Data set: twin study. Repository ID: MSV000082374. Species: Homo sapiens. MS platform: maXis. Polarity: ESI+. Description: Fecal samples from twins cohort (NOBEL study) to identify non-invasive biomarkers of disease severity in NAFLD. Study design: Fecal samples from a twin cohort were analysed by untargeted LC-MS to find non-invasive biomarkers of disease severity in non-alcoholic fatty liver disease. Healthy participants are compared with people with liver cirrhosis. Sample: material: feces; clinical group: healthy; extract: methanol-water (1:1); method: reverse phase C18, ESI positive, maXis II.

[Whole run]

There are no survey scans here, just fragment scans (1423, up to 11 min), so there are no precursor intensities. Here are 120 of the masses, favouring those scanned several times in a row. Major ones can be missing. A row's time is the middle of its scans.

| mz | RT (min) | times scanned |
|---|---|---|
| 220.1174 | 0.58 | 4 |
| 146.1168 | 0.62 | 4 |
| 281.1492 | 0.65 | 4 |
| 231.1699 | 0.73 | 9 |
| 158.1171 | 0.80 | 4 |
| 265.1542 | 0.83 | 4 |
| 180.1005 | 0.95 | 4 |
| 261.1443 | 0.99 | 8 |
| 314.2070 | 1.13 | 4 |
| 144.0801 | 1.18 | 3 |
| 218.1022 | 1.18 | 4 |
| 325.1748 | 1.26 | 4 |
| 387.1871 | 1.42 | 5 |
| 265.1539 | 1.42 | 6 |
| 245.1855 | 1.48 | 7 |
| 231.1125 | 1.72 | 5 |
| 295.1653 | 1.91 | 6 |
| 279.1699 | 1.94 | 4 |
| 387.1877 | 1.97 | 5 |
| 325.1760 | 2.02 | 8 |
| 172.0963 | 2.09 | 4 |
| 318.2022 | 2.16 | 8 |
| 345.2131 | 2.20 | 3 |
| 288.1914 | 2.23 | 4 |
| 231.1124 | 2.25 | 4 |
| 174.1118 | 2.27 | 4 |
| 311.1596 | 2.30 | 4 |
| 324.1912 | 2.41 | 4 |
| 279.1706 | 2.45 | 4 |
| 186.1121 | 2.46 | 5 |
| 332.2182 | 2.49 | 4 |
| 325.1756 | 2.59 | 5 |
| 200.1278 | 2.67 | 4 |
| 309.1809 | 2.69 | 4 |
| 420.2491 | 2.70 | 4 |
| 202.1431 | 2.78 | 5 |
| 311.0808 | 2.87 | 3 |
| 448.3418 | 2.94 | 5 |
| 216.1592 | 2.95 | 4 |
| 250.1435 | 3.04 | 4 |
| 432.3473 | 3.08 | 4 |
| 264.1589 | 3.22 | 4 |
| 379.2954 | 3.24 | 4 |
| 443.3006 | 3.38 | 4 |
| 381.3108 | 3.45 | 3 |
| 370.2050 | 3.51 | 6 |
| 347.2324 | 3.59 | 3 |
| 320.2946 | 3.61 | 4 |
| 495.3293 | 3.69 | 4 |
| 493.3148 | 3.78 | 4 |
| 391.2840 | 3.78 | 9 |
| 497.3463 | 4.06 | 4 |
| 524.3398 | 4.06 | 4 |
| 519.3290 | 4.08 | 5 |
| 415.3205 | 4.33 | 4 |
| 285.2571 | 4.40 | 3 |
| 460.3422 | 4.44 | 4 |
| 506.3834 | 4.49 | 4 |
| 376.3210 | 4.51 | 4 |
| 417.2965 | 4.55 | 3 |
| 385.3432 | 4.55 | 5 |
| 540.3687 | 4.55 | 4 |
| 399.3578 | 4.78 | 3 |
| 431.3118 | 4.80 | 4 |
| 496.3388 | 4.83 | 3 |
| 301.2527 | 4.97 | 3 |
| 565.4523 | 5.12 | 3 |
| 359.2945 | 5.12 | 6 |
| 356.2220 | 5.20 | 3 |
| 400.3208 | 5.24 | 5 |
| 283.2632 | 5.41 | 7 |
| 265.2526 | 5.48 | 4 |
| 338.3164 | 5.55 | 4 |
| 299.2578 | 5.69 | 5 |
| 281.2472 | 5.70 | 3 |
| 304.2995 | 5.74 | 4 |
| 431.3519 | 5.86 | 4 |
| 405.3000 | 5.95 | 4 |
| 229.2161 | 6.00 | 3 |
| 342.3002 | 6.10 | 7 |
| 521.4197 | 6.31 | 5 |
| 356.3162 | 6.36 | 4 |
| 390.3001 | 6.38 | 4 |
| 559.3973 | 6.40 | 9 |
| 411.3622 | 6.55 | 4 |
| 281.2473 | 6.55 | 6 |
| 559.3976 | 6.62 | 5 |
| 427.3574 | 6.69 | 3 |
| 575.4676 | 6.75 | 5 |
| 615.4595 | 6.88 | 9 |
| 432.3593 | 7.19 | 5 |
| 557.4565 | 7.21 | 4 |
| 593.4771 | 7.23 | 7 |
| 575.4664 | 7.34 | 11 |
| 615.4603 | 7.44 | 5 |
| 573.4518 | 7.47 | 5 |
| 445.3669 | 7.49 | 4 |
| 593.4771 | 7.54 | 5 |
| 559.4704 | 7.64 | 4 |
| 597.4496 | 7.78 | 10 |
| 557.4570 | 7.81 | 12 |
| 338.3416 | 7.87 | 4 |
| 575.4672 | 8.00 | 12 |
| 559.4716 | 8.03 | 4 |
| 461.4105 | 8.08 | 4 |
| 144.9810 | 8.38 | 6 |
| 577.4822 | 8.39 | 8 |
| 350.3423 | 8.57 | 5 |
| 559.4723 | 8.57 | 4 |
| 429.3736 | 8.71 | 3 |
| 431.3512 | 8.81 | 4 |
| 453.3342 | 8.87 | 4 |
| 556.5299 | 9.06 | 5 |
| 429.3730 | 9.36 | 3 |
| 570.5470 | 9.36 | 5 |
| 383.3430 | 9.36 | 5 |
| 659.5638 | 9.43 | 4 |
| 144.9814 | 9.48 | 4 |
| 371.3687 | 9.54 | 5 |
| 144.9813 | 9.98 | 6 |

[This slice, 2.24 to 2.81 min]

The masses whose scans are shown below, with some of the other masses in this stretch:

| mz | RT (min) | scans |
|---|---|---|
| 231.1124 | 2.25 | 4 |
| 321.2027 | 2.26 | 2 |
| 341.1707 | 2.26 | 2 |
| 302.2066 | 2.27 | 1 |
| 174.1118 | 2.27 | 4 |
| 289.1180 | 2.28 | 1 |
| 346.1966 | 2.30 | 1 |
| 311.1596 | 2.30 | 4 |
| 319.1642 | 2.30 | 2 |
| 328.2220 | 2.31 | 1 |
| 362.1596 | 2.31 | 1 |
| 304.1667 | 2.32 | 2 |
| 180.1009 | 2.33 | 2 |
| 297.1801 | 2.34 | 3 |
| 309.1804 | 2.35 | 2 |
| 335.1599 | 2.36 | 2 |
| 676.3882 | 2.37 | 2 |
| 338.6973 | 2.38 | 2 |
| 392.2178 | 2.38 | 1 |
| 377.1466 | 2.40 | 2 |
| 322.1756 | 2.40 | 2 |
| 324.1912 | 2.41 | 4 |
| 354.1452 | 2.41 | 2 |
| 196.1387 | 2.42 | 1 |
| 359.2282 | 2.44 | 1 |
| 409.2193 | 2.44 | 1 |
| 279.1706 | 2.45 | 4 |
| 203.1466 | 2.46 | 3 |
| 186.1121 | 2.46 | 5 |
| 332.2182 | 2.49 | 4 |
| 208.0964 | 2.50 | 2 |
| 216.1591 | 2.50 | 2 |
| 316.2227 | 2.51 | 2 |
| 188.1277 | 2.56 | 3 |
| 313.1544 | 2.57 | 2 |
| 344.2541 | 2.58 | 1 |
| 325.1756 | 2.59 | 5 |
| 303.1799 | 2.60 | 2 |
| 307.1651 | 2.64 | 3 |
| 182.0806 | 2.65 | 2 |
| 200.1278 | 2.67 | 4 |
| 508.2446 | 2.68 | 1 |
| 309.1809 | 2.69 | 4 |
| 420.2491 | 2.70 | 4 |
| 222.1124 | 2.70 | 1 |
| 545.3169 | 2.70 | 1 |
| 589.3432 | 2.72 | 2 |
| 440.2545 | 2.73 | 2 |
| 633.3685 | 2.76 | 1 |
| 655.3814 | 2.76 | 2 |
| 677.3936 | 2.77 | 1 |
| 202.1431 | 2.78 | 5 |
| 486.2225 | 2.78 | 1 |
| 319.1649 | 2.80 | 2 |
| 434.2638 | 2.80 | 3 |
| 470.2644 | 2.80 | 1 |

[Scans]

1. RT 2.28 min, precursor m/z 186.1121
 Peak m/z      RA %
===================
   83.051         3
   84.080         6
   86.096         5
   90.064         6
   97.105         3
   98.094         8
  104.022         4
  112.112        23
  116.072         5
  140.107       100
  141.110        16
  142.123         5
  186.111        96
Ion C9H16NO3+, likely [M+H]+ of C9H15NO3; structure open. Confidence 0.94. Likely class: Carboxylic acids and derivatives.
Peak assignments:
- 84.080 C5H10N+
- 86.096 C5H12N+
- 112.112 C7H14N+ (loss of C2H2O3)
- 140.107 C8H14NO+ (loss of CH2O2)
- 186.111 C9H16NO3+ (precursor)

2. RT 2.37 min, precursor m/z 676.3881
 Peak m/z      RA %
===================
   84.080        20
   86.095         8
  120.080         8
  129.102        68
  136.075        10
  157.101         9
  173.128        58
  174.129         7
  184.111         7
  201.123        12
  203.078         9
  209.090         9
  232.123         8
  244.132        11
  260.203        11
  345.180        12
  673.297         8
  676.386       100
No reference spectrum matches. No formula scored well. By mass alone: 173.128 C8H17N2O2+, 136.075 C8H10NO+, 129.102 C6H13N2O+, 120.080 C8H10N+.

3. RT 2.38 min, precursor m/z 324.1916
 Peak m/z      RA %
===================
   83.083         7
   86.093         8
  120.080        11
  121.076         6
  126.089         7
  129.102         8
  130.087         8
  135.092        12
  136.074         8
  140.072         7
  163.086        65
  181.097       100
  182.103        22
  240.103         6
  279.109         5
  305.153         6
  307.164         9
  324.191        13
Ion formula probably C16H26N3O4+. A better scan would help confirm this.

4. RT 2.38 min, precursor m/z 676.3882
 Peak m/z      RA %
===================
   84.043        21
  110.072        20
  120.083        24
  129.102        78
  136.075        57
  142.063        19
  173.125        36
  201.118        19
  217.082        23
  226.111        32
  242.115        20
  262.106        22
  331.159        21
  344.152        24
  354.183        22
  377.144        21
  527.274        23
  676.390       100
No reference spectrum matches. No formula scored well. By mass alone: 136.075 C8H10NO+, 84.043 C4H6NO+. Often a marker: 136.075 (tyrosine immonium), 84.043 (glutamate or glutamine fragment); isomers are possible.

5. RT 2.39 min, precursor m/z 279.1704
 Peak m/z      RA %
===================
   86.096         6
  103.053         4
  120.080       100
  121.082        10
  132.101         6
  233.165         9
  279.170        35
Putatively H-Phe-Leu-OH (C15H22N2O3, [M+H]+): CC(C)CC(NC(=O)C(N)Cc1ccccc1)C(=O)O The spectrum does not separate it from Phenylalanylisoleucine (CCC(C)C(NC(=O)C(N)Cc1ccccc1)C(=O)O).
Peak assignments:
- 86.096 C5H12N+
- 120.080 C8H10N+
- 132.101 C6H14NO2+
- 279.170 C15H23N2O3+ (precursor)

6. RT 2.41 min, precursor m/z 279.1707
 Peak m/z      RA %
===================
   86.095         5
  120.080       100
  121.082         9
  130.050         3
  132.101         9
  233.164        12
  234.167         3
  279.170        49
Putatively H-Phe-Leu-OH (C15H22N2O3, [M+H]+): CC(C)CC(NC(=O)C(N)Cc1ccccc1)C(=O)O Could also be Phenylalanylisoleucine (CCC(C)C(NC(=O)C(N)Cc1ccccc1)C(=O)O).
Peak assignments:
- 86.095 C5H12N+
- 120.080 C8H10N+
- 132.101 C6H14NO2+
- 233.164 C14H21N2O+ (loss of CH2O2)
- 279.170 C15H23N2O3+ (precursor)

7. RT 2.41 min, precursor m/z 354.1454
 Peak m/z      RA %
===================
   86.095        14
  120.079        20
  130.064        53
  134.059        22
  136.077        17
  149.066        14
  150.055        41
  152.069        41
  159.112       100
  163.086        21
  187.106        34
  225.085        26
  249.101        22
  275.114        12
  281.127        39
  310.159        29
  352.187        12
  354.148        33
Ion formula probably C19H20N3O4+. A better scan would help confirm this.

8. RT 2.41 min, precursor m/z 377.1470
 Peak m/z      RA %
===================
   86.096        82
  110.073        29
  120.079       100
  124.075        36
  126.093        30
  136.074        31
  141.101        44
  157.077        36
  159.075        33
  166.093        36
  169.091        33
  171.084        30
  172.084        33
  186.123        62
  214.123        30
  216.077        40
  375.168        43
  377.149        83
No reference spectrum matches. No formula scored well. By mass alone: 159.075 C6H11N2O3+, 124.075 C7H10NO+, 86.096 C5H12N+. Often a marker: 86.096 (leucine or isoleucine immonium); isomers are possible.

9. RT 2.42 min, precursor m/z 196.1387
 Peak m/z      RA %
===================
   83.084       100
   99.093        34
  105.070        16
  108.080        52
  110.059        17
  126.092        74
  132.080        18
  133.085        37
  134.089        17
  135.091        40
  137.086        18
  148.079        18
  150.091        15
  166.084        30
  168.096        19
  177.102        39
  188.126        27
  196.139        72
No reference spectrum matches. No formula scored well.

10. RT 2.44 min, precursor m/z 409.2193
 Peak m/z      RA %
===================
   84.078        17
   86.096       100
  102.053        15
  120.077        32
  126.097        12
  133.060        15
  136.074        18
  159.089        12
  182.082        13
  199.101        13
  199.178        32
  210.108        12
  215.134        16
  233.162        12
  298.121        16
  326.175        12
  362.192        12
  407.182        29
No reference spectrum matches. No formula scored well. By mass alone: 86.096 C5H12N+. Often a marker: 86.096 (leucine or isoleucine immonium); isomers are possible.

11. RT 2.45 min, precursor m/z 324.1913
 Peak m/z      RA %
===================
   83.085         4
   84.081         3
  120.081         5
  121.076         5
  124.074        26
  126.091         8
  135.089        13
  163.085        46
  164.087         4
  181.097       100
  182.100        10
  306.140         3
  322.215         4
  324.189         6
Ion C16H26N3O4+, likely [M+H]+ of C16H25N3O4; structure open. A better scan would help confirm this. Confidence 0.73.
Peak assignments:
- 124.074 C7H10NO+
- 126.091 C7H12NO+
- 163.085 C9H11N2O+
- 181.097 C9H13N2O2+
- 324.189 C16H26N3O4+ (precursor)

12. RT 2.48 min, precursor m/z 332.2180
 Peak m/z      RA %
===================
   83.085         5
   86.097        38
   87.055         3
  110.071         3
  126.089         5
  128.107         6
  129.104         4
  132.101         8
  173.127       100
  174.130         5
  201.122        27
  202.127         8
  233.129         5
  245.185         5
Ion C15H30N3O5+, likely [M+H]+ of C15H29N3O5; structure open. Confidence 0.96. Likely class: Carboxylic acids and derivatives.
Peak assignments:
- 83.085 C6H11+
- 86.097 C5H12N+
- 128.107 C7H14NO+
- 132.101 C6H14NO2+
- 173.127 C8H17N2O2+
- 201.122 C9H17N2O3+
- 245.185 C12H25N2O3+ (loss of C3H5NO2)
Ranked candidates for C15H29N3O5 [M+H]+:
- Ser-Leu-Leu, CC(C)CC(NC(=O)C(CC(C)C)NC(=O)C(N)CO)C(=O)O 23%
- Ser-Leu-Ile, CCC(C)C(NC(=O)C(CC(C)C)NC(=O)C(N)CO)C(=O)O 9%
- Ser-Ile-Leu, CCC(C)C(NC(=O)C(N)CO)C(=O)NC(CC(C)C)C(=O)O 7%
- Ser-Ile-Ile, CCC(C)C(NC(=O)C(NC(=O)C(N)CO)C(C)CC)C(=O)O 5%
- something else 56%

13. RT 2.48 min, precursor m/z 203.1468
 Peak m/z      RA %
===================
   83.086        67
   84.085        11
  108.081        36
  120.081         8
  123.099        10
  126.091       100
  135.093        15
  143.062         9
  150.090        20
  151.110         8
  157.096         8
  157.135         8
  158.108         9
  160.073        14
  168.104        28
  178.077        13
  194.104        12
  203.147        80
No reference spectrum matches. No formula scored well.

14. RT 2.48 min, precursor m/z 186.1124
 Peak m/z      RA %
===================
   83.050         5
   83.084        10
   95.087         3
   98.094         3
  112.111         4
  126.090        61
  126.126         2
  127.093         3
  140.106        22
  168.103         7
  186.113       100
Ion C9H16NO3+, likely [M+H]+ of C9H15NO3; structure open. A better scan would help confirm this. Confidence 0.91.
Peak assignments:
- 83.084 C6H11+
- 112.111 C7H14N+ (loss of C2H2O3)
- 126.090 C7H12NO+ (loss of C2H4O2)
- 140.106 C8H14NO+ (loss of CH2O2)
- 186.113 C9H16NO3+ (precursor)

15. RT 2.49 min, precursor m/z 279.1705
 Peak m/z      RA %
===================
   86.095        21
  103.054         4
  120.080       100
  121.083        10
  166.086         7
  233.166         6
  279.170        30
[M+H]+ of C15H22N2O3; a weak lead is H-Phe-Leu-OH, CC(C)CC(NC(=O)C(N)Cc1ccccc1)C(=O)O or something close to it. Confidence 0.55. Likely class: Carboxylic acids and derivatives.
Peak assignments:
- 86.095 C5H12N+
- 120.080 C8H10N+
- 166.086 C9H12NO2+
- 279.170 C15H23N2O3+ (precursor)

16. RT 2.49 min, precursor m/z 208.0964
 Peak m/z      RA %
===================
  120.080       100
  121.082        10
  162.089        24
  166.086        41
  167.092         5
Putatively N-acetylphenylalanine (C11H13NO3, [M+H]+): CC(=O)NC(Cc1ccccc1)C(=O)O.
Peak assignments:
- 120.080 C8H10N+ phenylalanine immonium
- 162.089 C10H12NO+ (loss of CH2O2)

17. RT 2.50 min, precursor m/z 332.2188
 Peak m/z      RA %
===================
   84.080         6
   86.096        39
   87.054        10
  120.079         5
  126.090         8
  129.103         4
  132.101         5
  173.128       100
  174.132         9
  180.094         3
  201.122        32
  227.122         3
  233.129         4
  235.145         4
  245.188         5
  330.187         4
Ion C15H30N3O5+, likely [M+H]+ of C15H29N3O5; structure open. Confidence 0.95.
Peak assignments:
- 84.080 C5H10N+
- 86.096 C5H12N+
- 87.054 C3H7N2O+
- 120.079 C8H10N+
- 126.090 C7H12NO+
- 132.101 C6H14NO2+
- 173.128 C8H17N2O2+
- 201.122 C9H17N2O3+
Ranked candidates for C15H29N3O5 [M+H]+:
- Ser-Leu-Leu, CC(C)CC(NC(=O)C(CC(C)C)NC(=O)C(N)CO)C(=O)O 23%
- Ser-Leu-Ile, CCC(C)C(NC(=O)C(CC(C)C)NC(=O)C(N)CO)C(=O)O 9%
- Ser-Ile-Leu, CCC(C)C(NC(=O)C(N)CO)C(=O)NC(CC(C)C)C(=O)O 7%
- Ser-Ile-Ile, CCC(C)C(NC(=O)C(NC(=O)C(N)CO)C(C)CC)C(=O)O 5%
- something else 56%

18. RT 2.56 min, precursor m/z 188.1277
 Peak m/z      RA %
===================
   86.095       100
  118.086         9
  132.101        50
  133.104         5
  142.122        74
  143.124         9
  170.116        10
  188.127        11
Level 3: related to the [M+H]+ ion of N-acetyl-l-leucine, CC(=O)NC(CC(C)C)C(=O)O, with +CH2 (+14.0157 Da). So [M+H]+ of C9H17NO3. Most simply one more CH2 (methylated form or homolog), position undetermined.
Peak assignments:
- 86.095 C5H12N+
- 132.101 C6H14NO2+ (loss of C3H4O)
- 142.122 C8H16NO+ (loss of CH2O2)
- 170.116 C9H16NO2+ (loss of H2O)
- 188.127 C9H18NO3+ (precursor)

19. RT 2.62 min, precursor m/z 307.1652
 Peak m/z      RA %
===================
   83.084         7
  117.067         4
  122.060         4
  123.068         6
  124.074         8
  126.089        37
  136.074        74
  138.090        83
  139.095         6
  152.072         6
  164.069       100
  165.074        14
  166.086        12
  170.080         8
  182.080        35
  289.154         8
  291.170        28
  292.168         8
The ion is C16H23N2O4+. Confidence 0.98.
Peak assignments:
- 83.084 C6H11+
- 136.074 C8H10NO+
- 138.090 C8H12NO+
- 164.069 C9H10NO2+
- 166.086 C9H12NO2+
- 170.080 C8H12NO3+
- 182.080 C9H12NO3+

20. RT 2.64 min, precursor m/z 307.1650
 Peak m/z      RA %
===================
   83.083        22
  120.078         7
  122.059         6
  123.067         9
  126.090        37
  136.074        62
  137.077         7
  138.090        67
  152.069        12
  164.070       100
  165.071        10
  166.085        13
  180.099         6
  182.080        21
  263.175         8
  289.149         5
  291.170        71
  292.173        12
The ion is C16H23N2O4+. Confidence 0.98.
Peak assignments:
- 122.059 C7H8NO+
- 126.090 C7H12NO+
- 138.090 C8H12NO+
- 152.069 C8H10NO2+
- 164.070 C9H10NO2+
- 166.085 C9H12NO2+
- 182.080 C9H12NO3+

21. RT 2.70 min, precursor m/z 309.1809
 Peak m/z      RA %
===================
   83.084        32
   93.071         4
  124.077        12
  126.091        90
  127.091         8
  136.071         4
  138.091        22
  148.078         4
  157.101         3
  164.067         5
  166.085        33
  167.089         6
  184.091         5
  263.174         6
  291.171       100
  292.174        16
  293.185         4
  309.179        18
Ion C16H25N2O4+, likely [M+H]+ of C16H24N2O4; structure open. A better scan would help confirm this. Confidence 0.72.
Peak assignments:
- 83.084 C6H11+
- 126.091 C7H12NO+
- 138.091 C8H12NO+
- 166.085 C9H12NO2+
- 263.174 C15H23N2O2+ (loss of CH2O2)
- 309.179 C16H25N2O4+ (precursor)

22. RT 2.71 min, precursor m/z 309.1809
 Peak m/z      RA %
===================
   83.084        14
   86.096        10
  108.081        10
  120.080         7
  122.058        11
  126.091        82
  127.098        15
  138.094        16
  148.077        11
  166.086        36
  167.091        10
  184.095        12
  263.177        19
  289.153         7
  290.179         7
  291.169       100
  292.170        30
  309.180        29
Ion C16H25N2O4+, likely [M+H]+ of C16H24N2O4; structure open. Confidence 0.77.
Peak assignments:
- 83.084 C6H11+
- 86.096 C5H12N+
- 108.081 C7H10N+
- 120.080 C8H10N+
- 126.091 C7H12NO+
- 166.086 C9H12NO2+
- 184.095 C9H14NO3+
- 291.169 C16H23N2O3+ (loss of H2O)

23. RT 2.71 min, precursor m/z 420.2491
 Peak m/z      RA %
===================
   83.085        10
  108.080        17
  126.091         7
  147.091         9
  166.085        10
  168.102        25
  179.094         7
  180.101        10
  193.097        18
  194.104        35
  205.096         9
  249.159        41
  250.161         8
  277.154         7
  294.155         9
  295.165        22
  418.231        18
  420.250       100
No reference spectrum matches. No formula scored well. By mass alone: 126.091 C7H12NO+, 108.080 C7H10N+, 83.085 C6H11+.

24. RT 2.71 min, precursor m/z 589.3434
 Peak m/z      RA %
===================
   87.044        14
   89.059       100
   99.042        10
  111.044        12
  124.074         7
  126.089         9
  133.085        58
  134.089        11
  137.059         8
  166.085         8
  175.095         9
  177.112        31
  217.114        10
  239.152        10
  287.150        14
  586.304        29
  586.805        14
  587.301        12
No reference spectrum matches. No formula scored well. By mass alone: 137.059 C8H9O2+, 111.044 C6H7O2+, 87.044 C4H7O2+.

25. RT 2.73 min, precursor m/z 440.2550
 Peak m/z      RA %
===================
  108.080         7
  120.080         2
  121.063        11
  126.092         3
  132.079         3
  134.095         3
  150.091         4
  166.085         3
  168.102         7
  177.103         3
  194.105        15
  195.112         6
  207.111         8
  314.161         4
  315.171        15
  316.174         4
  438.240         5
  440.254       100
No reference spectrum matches. No formula scored well. By mass alone: 150.091 C9H12NO+, 134.095 C9H12N+, 132.079 C9H10N+, 120.080 C8H10N+, 108.080 C7H10N+. Often a marker: 120.080 (phenylalanine immonium); isomers are possible.

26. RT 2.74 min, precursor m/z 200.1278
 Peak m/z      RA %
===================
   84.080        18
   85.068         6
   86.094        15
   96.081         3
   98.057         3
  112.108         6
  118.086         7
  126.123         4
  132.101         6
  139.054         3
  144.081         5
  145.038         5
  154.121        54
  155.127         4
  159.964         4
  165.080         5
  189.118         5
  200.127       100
The ion is C10H18NO3+. Confidence 0.99.
Peak assignments:
- 84.080 C5H10N+
- 96.081 C6H10N+
- 118.086 C5H12NO2+ (loss of C5H6O)
- 132.101 C6H14NO2+ (loss of C4H4O)
- 154.121 C9H16NO+ (loss of CH2O2)
- 200.127 C10H18NO3+ (precursor)

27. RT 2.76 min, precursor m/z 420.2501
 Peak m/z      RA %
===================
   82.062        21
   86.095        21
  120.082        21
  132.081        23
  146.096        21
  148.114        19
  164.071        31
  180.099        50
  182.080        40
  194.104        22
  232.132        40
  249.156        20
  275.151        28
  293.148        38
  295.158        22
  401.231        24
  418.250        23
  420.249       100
Ion formula probably C22H34N3O5+. A better scan would help confirm this.

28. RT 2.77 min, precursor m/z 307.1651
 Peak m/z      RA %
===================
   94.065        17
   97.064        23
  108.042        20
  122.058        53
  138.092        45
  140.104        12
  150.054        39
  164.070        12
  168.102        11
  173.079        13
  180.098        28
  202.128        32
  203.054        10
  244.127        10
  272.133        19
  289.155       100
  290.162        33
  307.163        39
Ion formula probably C16H23N2O4+. A better scan would help confirm this.

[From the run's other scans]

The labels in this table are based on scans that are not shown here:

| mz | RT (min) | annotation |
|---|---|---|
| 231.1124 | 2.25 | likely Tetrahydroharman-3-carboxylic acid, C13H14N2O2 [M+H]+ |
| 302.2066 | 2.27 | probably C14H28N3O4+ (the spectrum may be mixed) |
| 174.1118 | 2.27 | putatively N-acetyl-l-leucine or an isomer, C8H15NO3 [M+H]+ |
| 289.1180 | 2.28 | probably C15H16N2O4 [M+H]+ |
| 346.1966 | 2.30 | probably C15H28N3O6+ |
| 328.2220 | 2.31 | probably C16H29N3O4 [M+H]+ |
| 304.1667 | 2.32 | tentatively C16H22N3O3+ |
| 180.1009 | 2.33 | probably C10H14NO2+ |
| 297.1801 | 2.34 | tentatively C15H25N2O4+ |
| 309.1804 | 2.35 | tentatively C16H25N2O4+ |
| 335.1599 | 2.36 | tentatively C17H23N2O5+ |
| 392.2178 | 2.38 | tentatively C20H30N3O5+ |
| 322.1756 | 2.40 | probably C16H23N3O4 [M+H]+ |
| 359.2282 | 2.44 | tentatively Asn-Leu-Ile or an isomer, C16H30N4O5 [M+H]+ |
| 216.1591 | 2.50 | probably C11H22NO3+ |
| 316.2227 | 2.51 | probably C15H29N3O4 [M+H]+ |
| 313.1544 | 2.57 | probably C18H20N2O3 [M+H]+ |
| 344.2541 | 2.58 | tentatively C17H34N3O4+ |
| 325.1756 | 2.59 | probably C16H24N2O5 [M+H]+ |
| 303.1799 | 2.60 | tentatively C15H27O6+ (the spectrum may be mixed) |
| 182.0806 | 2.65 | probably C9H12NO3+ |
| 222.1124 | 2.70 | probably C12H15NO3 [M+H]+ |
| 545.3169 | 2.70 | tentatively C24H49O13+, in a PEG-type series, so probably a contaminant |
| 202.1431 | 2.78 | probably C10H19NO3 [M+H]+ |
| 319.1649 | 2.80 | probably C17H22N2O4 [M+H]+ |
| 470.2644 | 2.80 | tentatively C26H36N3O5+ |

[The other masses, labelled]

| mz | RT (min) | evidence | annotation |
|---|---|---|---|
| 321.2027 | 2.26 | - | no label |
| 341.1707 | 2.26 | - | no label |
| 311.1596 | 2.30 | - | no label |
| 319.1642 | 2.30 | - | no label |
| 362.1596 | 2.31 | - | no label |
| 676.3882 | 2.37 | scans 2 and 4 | no label |
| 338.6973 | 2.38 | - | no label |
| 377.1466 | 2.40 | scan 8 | no label |
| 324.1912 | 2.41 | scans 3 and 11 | probably C16H25N3O4 [M+H]+ |
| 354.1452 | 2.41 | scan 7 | tentatively C19H20N3O4+ |
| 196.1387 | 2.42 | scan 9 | no label |
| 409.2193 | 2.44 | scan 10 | no label |
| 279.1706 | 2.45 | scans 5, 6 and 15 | putatively H-Phe-Leu-OH or an isomer, C15H22N2O3 [M+H]+ |
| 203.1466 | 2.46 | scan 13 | no label |
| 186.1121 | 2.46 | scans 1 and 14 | probably C9H15NO3 [M+H]+ |
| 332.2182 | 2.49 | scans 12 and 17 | probably C15H29N3O5 [M+H]+ |
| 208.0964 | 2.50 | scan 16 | putatively N-acetylphenylalanine, C11H13NO3 [M+H]+ |
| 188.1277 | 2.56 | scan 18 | probably C9H17NO3 [M+H]+ |
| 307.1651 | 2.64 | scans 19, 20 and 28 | C16H23N2O4+ |
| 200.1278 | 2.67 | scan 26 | C10H18NO3+ |
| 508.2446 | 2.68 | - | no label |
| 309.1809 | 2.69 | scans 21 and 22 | probably C16H24N2O4 [M+H]+ |
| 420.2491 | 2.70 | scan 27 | tentatively C22H34N3O5+ |
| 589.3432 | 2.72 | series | probably an ethoxylated polymer, one of a series 44.026 Da apart in neutral mass |
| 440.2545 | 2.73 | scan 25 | no label |
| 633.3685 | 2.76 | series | probably an ethoxylated polymer, one of a series 44.026 Da apart in neutral mass |
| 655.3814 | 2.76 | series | probably an ethoxylated polymer, one of a series 44.026 Da apart in neutral mass |
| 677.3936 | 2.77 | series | probably an ethoxylated polymer, one of a series 44.026 Da apart in neutral mass |
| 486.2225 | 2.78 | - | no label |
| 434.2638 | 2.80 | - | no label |